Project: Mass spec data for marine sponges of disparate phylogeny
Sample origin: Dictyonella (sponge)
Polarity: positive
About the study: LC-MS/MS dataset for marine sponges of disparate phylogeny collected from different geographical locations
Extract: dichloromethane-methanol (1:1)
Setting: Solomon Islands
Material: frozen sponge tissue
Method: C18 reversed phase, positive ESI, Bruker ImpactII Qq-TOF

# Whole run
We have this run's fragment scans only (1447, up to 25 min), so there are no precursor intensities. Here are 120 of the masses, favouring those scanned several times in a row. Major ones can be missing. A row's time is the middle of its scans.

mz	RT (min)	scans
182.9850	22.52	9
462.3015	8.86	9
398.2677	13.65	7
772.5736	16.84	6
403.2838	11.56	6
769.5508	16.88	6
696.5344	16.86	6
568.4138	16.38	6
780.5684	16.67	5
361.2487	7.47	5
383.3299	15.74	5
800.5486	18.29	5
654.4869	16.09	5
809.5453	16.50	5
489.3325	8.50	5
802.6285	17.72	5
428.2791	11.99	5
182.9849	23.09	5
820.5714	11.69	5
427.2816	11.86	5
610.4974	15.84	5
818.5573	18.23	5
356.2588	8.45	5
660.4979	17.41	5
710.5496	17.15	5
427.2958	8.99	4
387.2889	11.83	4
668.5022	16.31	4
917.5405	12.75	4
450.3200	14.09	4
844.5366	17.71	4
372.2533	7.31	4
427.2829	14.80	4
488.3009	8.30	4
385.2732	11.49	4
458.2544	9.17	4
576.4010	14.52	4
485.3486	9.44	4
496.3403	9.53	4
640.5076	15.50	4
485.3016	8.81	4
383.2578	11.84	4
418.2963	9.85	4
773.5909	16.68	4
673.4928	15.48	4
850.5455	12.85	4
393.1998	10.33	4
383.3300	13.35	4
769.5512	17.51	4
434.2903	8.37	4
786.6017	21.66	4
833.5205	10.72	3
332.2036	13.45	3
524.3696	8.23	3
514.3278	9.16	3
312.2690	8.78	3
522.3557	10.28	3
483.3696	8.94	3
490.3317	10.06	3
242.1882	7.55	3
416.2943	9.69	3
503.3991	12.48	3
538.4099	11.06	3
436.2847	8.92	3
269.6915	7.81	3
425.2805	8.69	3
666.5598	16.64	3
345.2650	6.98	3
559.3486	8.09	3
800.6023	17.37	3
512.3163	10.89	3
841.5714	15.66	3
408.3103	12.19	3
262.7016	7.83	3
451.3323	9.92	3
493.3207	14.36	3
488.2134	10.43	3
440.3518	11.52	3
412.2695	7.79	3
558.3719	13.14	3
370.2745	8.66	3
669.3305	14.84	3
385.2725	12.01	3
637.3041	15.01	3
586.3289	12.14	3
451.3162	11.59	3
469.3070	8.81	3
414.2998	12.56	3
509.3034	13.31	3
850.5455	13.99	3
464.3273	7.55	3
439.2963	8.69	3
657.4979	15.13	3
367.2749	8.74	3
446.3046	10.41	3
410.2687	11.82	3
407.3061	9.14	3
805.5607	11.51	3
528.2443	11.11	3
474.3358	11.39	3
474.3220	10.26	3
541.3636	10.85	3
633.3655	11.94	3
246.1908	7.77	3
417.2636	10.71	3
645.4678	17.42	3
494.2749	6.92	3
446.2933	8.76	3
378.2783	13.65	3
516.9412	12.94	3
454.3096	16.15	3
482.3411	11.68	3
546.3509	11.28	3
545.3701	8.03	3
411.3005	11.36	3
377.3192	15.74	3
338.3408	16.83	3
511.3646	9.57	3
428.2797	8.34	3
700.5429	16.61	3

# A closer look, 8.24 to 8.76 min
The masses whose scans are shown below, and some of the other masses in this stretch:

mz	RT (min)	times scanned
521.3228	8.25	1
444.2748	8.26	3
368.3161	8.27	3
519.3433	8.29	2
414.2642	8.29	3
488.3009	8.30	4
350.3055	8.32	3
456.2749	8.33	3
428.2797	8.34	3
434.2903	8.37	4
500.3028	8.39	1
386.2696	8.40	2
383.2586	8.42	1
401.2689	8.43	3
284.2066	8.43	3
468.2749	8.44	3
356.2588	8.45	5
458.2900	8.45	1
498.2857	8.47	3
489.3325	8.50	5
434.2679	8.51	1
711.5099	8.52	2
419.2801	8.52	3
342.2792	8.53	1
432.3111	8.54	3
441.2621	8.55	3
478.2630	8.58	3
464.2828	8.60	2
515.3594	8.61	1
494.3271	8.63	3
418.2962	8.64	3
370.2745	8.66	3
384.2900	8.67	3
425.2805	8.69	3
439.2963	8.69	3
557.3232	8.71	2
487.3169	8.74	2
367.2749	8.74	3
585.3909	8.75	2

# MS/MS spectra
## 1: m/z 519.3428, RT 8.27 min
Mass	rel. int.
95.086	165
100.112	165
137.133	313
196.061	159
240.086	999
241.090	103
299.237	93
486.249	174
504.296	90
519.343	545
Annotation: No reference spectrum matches. Candidate ion formulas, none certain: C29H47N2O6+ 0.50. If C29H47N2O6+: fragments: 299.237 C21H31O+, 240.086 C11H14NO5+, 196.061 C9H10NO4+, 100.112 C6H14N+, 95.086 C7H11+.

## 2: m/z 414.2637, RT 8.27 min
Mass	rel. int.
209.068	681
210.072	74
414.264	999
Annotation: Best ion formula, uncertain: C25H36NO4+.
Chance of each structure for C25H35NO4 [M+H]+:
COc1cc2c(c(OC)c1OCC=C(C)CCC=C(C)CCC=C(C)C)CNC2=O (in silico), p=0.08
CC(C)=CCCC(C)=CCCC(C)=CCc1c(O)cc2c(c1O)CN(CCO)C2=O, p=0.03
something else, p=0.89

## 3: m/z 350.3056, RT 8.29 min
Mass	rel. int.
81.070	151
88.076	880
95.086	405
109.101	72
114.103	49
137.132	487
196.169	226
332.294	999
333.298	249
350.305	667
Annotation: The ion is C22H40NO2+.
Peak assignments:
81.070: C6H9+
88.076: C4H10NO+
95.086: C7H11+
109.101: C8H13+
196.169: C12H22NO+
332.294: C22H38NO+
350.305: C22H40NO2+ precursor

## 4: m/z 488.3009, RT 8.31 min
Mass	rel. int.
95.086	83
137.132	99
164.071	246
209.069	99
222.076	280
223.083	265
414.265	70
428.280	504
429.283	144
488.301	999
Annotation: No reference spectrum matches. Candidate ion formulas, none certain: C28H42NO6+ 0.43. Mass differences fit C2H4O2 to 428.280. Small ions: 95.086 C7H11+.

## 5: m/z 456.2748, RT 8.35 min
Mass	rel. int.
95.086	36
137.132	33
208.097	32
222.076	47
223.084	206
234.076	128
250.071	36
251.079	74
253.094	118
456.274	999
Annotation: Best ion formula, uncertain: C25H39NNaO5+. This ion alone may not settle the call.
Peak assignments:
95.086: C7H11+
208.097: C11H14NO3+
222.076: C11H12NO4+
234.076: C12H12NO4+
250.071: C12H12NO5+
456.274: C25H39NNaO5+ precursor

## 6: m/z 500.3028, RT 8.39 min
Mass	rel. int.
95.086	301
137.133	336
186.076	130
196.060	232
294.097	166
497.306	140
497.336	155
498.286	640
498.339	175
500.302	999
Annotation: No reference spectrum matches. Candidate ion formulas, none certain: C29H42NO6+ 0.09. Small ions: 95.086 C7H11+.

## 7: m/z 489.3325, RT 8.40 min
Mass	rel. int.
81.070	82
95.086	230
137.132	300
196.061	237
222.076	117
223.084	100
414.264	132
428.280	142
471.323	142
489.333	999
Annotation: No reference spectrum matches. Candidate ion formulas, none certain: C28H45N2O5+ 0.77. If C28H45N2O5+: assigned ions: 471.323 C28H43N2O4+, 428.280 C26H38NO4+, 414.264 C25H36NO4+, 222.076 C11H12NO4+, 196.061 C9H10NO4+, 95.086 C7H11+, 81.070 C6H9+. Mass differences fit H2O to 471.323.

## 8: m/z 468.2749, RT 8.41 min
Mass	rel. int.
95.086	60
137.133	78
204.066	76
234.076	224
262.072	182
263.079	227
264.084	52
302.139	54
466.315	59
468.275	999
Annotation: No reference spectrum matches. Candidate ion formulas, none certain: C28H38NO5+ 0.36. Small ions: 95.086 C7H11+.

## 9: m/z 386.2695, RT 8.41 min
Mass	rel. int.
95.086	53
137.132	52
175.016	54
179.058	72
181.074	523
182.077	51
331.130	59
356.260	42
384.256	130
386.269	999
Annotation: Best ion formula, uncertain: C24H36NO3+.
Peak assignments:
95.086: C7H11+
356.260: C23H34NO2+
386.269: C24H36NO3+ precursor

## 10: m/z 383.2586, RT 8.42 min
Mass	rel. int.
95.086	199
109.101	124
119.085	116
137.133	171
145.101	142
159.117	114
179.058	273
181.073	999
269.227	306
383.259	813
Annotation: Best ion formula, uncertain: C25H35O3+.
Peak assignments:
95.086: C7H11+
109.101: C8H13+
119.085: C9H11+
145.101: C11H13+
159.117: C12H15+
269.227: C20H29+
383.259: C25H35O3+ precursor

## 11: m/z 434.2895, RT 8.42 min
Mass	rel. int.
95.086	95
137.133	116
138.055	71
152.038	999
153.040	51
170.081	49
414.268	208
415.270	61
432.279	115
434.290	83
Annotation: The ion is C25H40NO5+. Much of the strong signal is not assigned to this ion.

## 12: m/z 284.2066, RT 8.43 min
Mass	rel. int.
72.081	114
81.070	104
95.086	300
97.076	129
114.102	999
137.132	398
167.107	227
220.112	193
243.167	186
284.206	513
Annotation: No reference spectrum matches. No confident formula. Small ions: 97.076 C5H9N2+, 95.086 C7H11+, 81.070 C6H9+, 72.081 C4H10N+.

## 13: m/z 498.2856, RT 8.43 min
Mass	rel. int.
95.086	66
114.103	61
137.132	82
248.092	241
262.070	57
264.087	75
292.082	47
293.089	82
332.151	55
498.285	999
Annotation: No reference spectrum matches. Candidate ion formulas, none certain: C29H40NO6+ 0.50; C24H45NNaO6S+ 0.08. If C29H40NO6+: peaks explained: 332.151 C18H22NO5+, 292.082 C14H14NO6+, 264.087 C13H14NO5+, 262.070 C13H12NO5+, 248.092 C13H14NO4+, 95.086 C7H11+.

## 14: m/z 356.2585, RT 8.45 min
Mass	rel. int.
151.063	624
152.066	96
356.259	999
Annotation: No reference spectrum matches. Candidate ion formulas, none certain: C23H34NO2+ 0.55. The first would be C23H33NO2 as [M+H]+.

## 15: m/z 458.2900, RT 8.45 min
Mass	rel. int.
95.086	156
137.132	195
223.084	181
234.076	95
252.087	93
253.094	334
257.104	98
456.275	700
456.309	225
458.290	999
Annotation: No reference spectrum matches. No confident formula. Small ions: 95.086 C7H11+.

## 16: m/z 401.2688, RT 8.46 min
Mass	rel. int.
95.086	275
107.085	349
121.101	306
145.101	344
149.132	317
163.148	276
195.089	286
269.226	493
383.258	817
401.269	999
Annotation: The ion is C25H37O4+.
Peak assignments:
95.086: C7H11+
107.085: C8H11+
121.101: C9H13+
145.101: C11H13+
149.132: C11H17+
163.148: C12H19+
269.226: C20H29+
383.258: C25H35O3+
401.269: C25H37O4+ precursor

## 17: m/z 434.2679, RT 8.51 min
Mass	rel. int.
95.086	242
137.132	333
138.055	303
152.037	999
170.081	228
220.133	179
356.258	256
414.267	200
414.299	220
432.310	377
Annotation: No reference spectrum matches. No confident formula. Small ions: 95.086 C7H11+.

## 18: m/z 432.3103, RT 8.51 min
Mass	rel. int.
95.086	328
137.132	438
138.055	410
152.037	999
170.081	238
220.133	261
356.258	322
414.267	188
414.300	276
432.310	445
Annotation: Best ion formula, uncertain: C26H42NO4+.
Peak assignments:
95.086: C7H11+
138.055: C7H8NO2+
170.081: C8H12NO3+
220.133: C13H18NO2+
356.258: C23H34NO2+
414.300: C26H40NO3+
432.310: C26H42NO4+ precursor

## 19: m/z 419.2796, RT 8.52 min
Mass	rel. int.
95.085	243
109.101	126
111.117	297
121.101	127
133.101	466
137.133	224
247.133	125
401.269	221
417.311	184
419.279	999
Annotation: The ion is C25H39O5+.
Peak assignments:
95.085: C7H11+
109.101: C8H13+
111.117: C8H15+
121.101: C9H13+
133.101: C10H13+
247.133: C15H19O3+
401.269: C25H37O4+
419.279: C25H39O5+ precursor

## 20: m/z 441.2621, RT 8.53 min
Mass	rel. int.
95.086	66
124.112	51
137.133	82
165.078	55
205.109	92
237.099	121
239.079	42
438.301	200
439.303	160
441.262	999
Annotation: The ion is C25H38NaO5+. This ion alone may not settle the call.

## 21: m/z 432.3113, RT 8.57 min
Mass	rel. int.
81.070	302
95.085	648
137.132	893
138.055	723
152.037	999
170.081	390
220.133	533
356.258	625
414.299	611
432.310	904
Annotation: Best ion formula, uncertain: C26H42NO4+.
Peak assignments:
81.070: C6H9+
95.085: C7H11+
138.055: C7H8NO2+
170.081: C8H12NO3+
220.133: C13H18NO2+
356.258: C23H34NO2+
414.299: C26H40NO3+
432.310: C26H42NO4+ precursor

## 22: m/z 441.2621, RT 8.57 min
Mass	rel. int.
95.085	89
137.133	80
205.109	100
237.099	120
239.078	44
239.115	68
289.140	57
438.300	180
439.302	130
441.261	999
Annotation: The ion is C25H38NaO5+. This ion alone may not settle the call.

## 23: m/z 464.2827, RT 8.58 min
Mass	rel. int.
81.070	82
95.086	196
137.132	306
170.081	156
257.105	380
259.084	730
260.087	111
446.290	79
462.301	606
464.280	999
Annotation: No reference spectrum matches. No confident formula. Small ions: 95.086 C7H11+, 81.070 C6H9+.

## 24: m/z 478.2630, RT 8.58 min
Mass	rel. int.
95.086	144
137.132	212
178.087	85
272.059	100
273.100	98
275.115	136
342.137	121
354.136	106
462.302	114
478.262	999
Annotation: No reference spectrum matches. Candidate ion formulas, none certain: C26H40NO5S+ 0.16. Small ions: 95.086 C7H11+.

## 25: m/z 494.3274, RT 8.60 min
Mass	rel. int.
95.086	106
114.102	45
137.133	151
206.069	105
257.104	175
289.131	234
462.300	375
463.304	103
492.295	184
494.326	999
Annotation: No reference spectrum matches. No confident formula. Mass differences fit CH4O to 462.300. Small ions: 95.086 C7H11+.

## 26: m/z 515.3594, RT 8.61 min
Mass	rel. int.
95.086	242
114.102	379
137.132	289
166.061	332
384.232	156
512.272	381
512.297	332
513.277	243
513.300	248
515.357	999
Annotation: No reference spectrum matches. No confident formula. Small ions: 95.086 C7H11+.

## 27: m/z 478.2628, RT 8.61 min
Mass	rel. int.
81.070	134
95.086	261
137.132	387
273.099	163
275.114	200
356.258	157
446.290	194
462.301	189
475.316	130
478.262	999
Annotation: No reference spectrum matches. Candidate ion formulas, none certain: C26H40NO5S+ 0.14. Small ions: 95.086 C7H11+, 81.070 C6H9+.

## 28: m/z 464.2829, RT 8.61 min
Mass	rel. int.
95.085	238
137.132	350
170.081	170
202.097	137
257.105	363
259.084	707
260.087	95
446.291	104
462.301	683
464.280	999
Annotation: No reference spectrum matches. No confident formula. Small ions: 95.085 C7H11+.

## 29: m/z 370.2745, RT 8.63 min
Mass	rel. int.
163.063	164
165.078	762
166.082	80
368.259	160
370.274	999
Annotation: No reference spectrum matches. Candidate ion formulas, none certain: C24H36NO2+ 0.70. The first would be C24H35NO2 as [M+H]+.

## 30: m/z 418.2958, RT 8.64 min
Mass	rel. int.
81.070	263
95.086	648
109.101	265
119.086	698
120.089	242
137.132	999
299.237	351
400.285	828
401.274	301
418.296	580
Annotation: Likely formula C25H39NO4 ([M+H]+, ion C25H40NO4+).
Peak assignments:
81.070: C6H9+
95.086: C7H11+
109.101: C8H13+
119.086: C9H11+
299.237: C21H31O+
400.285: C25H38NO3+
418.296: C25H40NO4+ precursor

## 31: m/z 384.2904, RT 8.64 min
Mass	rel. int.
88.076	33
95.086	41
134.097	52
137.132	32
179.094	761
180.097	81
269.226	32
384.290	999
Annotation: Best ion formula, uncertain: C25H38NO2+.
Peak assignments:
88.076: C4H10NO+
95.086: C7H11+
134.097: C9H12N+
269.226: C20H29+
384.290: C25H38NO2+ precursor

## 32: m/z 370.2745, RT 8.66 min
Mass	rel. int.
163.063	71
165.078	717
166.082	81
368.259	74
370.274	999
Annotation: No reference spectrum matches. Candidate ion formulas, none certain: C24H36NO2+ 0.73. The first would be C24H35NO2 as [M+H]+.

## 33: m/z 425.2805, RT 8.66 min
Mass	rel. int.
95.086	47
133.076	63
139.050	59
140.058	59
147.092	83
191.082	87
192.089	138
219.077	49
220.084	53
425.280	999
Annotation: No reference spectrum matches. Candidate ion formulas, none certain: C26H37N2O3+ 0.59. The first would be C26H36N2O3 as [M+H]+. If C26H37N2O3+: assigned product ions: 219.077 C11H11N2O3+, 191.082 C10H11N2O2+, 147.092 C9H11N2+, 139.050 C6H7N2O2+, 133.076 C8H9N2+, 95.086 C7H11+.

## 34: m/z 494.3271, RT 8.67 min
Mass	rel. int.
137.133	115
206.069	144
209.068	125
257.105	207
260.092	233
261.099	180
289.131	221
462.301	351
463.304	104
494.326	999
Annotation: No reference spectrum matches. No confident formula. Mass differences fit CH4O to 462.301.

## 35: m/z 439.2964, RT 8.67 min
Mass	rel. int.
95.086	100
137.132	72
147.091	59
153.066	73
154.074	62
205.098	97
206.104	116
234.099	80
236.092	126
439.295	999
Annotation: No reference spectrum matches. Candidate ion formulas, none certain: C27H39N2O3+ 0.19. Small ions: 95.086 C7H11+.

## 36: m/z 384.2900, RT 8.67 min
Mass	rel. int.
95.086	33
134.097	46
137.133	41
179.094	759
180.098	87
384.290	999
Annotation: Best ion formula, uncertain: C25H38NO2+.
Peak assignments:
95.086: C7H11+
134.097: C9H12N+
384.290: C25H38NO2+ precursor

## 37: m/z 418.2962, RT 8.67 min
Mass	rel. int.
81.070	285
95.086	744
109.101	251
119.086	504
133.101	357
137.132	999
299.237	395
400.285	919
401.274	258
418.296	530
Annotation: Likely formula C25H39NO4 ([M+H]+, ion C25H40NO4+).
Peak assignments:
81.070: C6H9+
95.086: C7H11+
109.101: C8H13+
119.086: C9H11+
133.101: C10H13+
299.237: C21H31O+
400.285: C25H38NO3+
418.296: C25H40NO4+ precursor

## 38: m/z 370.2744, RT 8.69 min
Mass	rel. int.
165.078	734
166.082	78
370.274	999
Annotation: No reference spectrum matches. Candidate ion formulas, none certain: C24H36NO2+ 0.67. The first would be C24H35NO2 as [M+H]+.

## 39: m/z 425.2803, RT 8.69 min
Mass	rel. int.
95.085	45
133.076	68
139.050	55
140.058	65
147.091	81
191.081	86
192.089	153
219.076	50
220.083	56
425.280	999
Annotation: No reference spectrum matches. Candidate ion formulas, none certain: C26H37N2O3+ 0.59. The first would be C26H36N2O3 as [M+H]+. If C26H37N2O3+: fragment formulas: 219.076 C11H11N2O3+, 191.081 C10H11N2O2+, 147.091 C9H11N2+, 139.050 C6H7N2O2+, 133.076 C8H9N2+, 95.085 C7H11+.

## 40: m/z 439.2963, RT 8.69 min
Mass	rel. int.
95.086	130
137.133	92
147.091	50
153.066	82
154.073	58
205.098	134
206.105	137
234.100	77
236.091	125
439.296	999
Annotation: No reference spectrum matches. No confident formula. Small ions: 95.086 C7H11+.

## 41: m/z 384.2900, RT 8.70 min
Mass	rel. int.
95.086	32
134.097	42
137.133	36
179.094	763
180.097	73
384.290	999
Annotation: Best ion formula, uncertain: C25H38NO2+.
Peak assignments:
95.086: C7H11+
134.097: C9H12N+
384.290: C25H38NO2+ precursor

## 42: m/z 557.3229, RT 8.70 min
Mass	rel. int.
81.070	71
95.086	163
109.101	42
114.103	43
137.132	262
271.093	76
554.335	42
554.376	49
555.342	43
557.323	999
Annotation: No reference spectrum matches. No confident formula. Small ions: 109.101 C8H13+, 95.086 C7H11+, 81.070 C6H9+.

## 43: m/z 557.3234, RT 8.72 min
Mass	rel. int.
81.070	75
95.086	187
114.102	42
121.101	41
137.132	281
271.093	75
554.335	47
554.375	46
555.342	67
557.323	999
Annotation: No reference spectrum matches. No confident formula. Small ions: 121.101 C9H13+, 95.086 C7H11+, 81.070 C6H9+.

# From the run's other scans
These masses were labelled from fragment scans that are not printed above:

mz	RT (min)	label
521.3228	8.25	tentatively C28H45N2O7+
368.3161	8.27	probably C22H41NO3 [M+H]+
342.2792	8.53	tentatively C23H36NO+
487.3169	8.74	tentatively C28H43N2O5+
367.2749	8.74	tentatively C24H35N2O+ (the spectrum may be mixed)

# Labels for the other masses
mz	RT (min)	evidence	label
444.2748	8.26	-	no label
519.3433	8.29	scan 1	no label
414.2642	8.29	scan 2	tentatively C25H36NO4+
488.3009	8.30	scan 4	no label
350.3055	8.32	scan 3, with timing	probably [M+H-H2O]+ of the molecule that gives 368.3161 (C22H41NO3)
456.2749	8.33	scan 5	tentatively C25H39NNaO5+
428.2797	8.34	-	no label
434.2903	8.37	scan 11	probably C25H40NO5+ (the spectrum may be mixed)
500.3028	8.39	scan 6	no label
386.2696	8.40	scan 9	tentatively C24H36NO3+
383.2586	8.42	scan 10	tentatively C25H35O3+
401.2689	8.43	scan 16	C25H37O4+
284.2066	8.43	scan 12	no label
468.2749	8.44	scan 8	no label
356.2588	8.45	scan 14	no label
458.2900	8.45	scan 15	no label
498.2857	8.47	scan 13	no label
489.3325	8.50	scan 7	no label
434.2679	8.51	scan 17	no label
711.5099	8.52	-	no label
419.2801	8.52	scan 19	C25H39O5+
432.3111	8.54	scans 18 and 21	tentatively C26H42NO4+
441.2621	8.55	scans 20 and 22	probably C25H38NaO5+
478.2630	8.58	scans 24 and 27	no label
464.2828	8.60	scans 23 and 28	no label
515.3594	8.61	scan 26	no label
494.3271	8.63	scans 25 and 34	no label
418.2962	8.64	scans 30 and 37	probably C25H39NO4 [M+H]+
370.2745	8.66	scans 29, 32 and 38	no label
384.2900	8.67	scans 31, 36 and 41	tentatively C25H38NO2+
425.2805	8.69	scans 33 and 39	no label
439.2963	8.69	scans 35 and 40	no label
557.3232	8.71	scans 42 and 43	no label
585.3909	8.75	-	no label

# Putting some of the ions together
- At 8.27 min, 2 masses probably come from one molecule, C22H41NO3: 368.3161 [M+H]+ and 350.3055 [M+H-H2O]+.